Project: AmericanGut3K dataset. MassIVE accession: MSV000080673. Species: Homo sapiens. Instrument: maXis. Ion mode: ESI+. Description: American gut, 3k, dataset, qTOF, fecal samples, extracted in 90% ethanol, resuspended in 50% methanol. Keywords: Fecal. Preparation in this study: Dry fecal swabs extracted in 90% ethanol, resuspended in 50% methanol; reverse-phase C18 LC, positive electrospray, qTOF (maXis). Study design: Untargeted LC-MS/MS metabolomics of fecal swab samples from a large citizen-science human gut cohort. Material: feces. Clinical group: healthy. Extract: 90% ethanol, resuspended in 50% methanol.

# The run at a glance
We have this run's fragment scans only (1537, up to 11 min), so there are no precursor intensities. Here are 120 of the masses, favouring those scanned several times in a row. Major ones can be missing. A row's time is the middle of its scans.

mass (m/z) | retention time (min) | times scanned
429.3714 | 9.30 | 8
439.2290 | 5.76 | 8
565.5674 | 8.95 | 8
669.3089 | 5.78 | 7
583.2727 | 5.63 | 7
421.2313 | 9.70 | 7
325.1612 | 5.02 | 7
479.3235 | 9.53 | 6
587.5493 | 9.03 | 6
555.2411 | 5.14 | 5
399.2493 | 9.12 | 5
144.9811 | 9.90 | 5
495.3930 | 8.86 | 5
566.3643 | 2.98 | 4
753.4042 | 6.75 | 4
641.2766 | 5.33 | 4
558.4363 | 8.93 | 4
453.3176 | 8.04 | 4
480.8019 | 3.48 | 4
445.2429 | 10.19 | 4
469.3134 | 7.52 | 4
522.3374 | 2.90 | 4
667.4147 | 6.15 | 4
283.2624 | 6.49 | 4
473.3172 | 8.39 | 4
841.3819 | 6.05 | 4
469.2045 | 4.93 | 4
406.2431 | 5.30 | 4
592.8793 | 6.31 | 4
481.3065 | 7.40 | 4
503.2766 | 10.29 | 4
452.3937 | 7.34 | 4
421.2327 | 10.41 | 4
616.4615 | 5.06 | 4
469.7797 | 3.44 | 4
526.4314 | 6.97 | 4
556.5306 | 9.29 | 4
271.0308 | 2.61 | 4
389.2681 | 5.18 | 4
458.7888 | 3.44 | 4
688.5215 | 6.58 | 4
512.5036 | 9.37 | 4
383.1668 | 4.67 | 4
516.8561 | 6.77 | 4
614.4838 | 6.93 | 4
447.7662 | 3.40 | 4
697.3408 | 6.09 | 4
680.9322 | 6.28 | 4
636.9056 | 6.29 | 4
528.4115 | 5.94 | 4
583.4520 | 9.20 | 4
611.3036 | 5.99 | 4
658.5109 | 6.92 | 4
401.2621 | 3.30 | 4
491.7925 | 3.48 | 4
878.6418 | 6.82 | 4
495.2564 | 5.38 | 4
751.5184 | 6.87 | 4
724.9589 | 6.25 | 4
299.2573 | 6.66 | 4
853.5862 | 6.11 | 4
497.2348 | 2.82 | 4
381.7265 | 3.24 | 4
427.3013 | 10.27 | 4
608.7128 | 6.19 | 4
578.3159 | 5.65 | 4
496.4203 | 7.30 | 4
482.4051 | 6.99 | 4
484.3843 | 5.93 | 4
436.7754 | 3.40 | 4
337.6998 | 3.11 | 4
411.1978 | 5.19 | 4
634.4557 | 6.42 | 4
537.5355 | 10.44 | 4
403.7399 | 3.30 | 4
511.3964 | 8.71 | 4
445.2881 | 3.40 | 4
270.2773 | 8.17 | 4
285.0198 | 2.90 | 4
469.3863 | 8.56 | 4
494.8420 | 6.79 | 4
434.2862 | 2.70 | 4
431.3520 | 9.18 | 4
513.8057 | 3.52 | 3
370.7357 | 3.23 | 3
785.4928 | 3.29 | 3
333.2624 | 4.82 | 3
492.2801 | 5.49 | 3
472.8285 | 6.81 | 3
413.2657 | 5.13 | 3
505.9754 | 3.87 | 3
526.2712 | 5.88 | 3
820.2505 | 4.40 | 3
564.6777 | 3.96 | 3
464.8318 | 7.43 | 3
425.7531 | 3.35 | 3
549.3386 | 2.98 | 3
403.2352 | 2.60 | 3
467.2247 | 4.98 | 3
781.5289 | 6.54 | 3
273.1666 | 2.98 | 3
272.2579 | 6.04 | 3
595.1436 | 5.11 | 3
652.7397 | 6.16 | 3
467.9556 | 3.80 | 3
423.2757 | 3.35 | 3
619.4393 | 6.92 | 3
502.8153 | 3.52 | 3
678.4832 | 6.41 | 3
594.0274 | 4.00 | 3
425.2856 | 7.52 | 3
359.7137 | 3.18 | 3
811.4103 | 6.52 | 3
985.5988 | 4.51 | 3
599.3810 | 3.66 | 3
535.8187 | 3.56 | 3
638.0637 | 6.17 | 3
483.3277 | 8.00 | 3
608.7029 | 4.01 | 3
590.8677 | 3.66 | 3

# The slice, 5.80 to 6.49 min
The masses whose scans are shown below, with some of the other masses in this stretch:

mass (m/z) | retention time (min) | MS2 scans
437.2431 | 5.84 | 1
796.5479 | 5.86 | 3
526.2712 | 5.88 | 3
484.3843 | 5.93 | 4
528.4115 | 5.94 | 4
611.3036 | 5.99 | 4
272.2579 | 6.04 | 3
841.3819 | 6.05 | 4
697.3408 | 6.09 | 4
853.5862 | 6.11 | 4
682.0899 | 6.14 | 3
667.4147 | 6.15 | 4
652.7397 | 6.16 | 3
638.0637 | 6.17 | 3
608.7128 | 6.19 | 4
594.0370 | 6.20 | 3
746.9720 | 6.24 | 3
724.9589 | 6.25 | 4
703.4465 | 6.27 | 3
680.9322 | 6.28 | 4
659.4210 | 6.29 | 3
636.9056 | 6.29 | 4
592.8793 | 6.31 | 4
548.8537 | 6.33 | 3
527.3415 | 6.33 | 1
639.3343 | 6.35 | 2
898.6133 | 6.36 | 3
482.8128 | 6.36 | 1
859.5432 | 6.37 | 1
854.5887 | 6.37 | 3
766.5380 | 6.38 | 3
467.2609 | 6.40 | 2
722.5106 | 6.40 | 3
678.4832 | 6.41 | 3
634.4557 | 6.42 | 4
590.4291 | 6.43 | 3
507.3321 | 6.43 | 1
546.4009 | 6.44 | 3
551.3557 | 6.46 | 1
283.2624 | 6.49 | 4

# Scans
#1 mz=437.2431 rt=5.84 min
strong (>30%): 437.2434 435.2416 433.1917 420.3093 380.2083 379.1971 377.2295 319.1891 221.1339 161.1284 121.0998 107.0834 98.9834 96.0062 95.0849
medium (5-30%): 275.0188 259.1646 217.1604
Small ions: 95.0849 C7H11+.

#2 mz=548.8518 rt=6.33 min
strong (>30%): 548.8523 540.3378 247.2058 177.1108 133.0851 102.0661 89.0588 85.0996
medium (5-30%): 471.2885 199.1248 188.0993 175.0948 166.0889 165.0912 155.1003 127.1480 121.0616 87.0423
Small ions: 127.1480 C9H19+, 89.0588 C4H9O2+. Commonly read as 89.0588 (polyethylene glycol unit), though other structures fit.

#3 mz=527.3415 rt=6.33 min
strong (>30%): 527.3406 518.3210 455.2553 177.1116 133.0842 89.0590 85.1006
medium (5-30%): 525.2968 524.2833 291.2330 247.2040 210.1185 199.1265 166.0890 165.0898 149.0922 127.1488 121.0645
Tentative composition C25H51O11+. A better scan would help confirm this.

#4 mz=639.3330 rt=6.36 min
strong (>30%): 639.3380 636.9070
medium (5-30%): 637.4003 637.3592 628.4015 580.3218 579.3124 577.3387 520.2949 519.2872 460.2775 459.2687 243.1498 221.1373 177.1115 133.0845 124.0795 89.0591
Tentative composition C31H52NaO12+. A better scan would help confirm this.

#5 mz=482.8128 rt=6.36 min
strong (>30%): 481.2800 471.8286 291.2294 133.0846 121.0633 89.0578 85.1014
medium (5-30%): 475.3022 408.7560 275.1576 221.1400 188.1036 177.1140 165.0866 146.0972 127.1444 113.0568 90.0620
Small ions: 85.1014 C6H13+.

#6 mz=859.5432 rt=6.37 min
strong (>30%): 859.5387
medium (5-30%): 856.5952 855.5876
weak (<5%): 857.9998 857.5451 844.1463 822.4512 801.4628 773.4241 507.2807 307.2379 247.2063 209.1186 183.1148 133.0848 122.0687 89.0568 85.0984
Tentative composition C43H80NaO15+. A better scan would help confirm this.

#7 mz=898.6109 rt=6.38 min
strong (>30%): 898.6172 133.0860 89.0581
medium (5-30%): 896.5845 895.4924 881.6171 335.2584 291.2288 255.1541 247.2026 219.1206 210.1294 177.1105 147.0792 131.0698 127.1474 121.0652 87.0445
Small ions: 127.1474 C9H19+, 121.0652 C8H9O+, 87.0445 C4H7O2+.

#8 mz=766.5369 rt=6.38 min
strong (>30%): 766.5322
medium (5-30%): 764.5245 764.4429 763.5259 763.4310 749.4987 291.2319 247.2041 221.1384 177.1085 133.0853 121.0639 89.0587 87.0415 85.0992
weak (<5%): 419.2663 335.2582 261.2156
Small ions: 89.0587 C4H9O2+. Commonly read as 89.0587 (polyethylene glycol unit), though other structures fit.

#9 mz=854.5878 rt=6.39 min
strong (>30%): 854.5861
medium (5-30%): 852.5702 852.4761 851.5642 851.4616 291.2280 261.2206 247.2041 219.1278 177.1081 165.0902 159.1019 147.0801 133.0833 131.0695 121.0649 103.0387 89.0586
Tentative composition C43H84NO15+. A better scan would help confirm this.

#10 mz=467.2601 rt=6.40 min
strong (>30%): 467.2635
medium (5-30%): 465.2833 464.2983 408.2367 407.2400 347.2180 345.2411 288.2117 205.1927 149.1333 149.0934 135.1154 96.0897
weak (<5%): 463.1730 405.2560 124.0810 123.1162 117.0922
The ion is C23H40NaO8+. A better scan would help confirm this.

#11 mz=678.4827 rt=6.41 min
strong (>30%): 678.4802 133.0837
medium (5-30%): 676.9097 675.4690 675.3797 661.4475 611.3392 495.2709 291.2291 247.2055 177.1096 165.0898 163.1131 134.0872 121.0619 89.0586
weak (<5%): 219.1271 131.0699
The ion is C35H68NO11+. A better scan would help confirm this.

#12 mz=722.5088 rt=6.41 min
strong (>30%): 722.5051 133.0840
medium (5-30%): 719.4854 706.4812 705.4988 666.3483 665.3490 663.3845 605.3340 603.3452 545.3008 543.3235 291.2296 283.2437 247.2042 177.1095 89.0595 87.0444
The ion is C37H72NO12+. A better scan would help confirm this.

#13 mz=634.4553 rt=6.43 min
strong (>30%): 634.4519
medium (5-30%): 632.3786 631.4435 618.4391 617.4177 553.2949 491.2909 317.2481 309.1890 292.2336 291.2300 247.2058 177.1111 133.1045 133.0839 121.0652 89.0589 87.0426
Tentative composition C33H64NO10+.

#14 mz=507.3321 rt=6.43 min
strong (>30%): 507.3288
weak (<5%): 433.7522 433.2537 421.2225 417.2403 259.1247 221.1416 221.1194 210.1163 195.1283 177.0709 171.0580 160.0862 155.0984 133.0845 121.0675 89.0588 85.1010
Tentative composition C27H48NaO7+. A better scan would help confirm this.

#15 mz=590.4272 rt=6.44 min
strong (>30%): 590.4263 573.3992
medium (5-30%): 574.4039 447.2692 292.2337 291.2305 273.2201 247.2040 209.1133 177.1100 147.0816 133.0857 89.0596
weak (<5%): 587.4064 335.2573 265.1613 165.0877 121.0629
Likely formula C31H56O9 ([M+NH4]+, ion C31H60NO9+).
Chance of each structure for C31H56O9 [M+NH4]+:
  CCCCCCC(C)(C)c1ccc(OCCOCCOCCOCCOCCOCCOCCOCCO)cc1, p=19%
  CCCCCCCCCc1ccc(OCCOCCOCCOCCOCCOCCOCCOCCO)cc1, p=18%
  something else, p=63%
Peak formulas, by exact mass:
  247.2040 = C17H27O+
  273.2201 = C19H29O+
  291.2305 = C19H31O2+
  573.3992 = C31H57O9+
  590.4263 = precursor

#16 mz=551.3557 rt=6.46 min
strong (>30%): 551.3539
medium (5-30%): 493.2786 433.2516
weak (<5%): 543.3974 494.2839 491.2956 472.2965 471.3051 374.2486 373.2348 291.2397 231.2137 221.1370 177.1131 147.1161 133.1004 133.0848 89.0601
Likely formula C29H52O8 ([M+Na]+, ion C29H52NaO8+). This ion alone may not settle the call.
Peak formulas, by exact mass:
  133.1004 = C10H13+
  147.1161 = C11H15+
  373.2348 = C21H34NaO4+
  491.2956 = C26H44NaO7+
  493.2786 = C25H42NaO8+
  494.2839 = C25H43NaO8+•
  551.3539 = precursor

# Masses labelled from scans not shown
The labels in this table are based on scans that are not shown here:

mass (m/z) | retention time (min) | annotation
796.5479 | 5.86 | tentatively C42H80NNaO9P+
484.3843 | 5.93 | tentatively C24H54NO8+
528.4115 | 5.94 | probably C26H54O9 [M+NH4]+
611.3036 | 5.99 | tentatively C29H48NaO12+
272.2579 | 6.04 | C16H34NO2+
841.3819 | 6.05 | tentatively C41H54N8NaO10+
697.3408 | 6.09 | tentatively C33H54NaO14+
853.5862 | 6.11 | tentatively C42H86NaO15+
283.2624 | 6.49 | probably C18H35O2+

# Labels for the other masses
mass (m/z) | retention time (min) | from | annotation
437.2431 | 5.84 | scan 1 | no label
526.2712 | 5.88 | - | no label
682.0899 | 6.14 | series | likely an ethoxylated polymer, one of a series with steps of C2H4O
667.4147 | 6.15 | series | likely an ethoxylated polymer, one of a series with steps of C2H4O
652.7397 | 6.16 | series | likely an ethoxylated polymer, one of a series with steps of C2H4O
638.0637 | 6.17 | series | likely an ethoxylated polymer, one of a series with steps of C2H4O
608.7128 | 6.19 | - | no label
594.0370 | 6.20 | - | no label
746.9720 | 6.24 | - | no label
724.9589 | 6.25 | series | likely an ethoxylated polymer, one of a series with steps of C2H4O
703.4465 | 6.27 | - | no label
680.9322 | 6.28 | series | likely an ethoxylated polymer, one of a series with steps of C2H4O
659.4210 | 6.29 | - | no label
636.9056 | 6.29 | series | likely an ethoxylated polymer, one of a series with steps of C2H4O
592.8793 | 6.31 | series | likely an ethoxylated polymer, one of a series with steps of C2H4O
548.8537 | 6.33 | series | likely an ethoxylated polymer, one of a series with steps of C2H4O
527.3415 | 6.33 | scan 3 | tentatively C25H51O11+
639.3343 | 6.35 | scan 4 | tentatively C31H52NaO12+
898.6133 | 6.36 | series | likely an ethoxylated polymer, one of a series with steps of C2H4O
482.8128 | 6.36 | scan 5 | no label
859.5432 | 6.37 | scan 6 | tentatively C43H80NaO15+
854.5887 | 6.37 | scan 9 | tentatively C43H84NO15+, in a PEG-type series, so probably a contaminant
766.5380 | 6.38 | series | likely an ethoxylated polymer, one of a series with steps of C2H4O
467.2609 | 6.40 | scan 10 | probably C23H40NaO8+
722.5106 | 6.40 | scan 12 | probably C37H72NO12+, in a PEG-type series, so probably a contaminant
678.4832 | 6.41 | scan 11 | probably C35H68NO11+, in a PEG-type series, so probably a contaminant
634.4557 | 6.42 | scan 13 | tentatively C33H64NO10+, in a PEG-type series, so probably a contaminant
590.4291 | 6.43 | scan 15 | probably C31H56O9 [M+NH4]+, in a PEG-type series, so probably a contaminant
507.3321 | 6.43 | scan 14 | tentatively C27H48NaO7+
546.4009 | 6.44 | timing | probably [M+NH4]+ of the molecule that gives 551.3557 (C29H52O8)
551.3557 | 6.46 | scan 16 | probably C29H52O8 [M+Na]+

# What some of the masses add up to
- At 6.46 min, 2 masses probably come from one molecule, C29H52O8: 551.3557 [M+Na]+ and 546.4009 [M+NH4]+.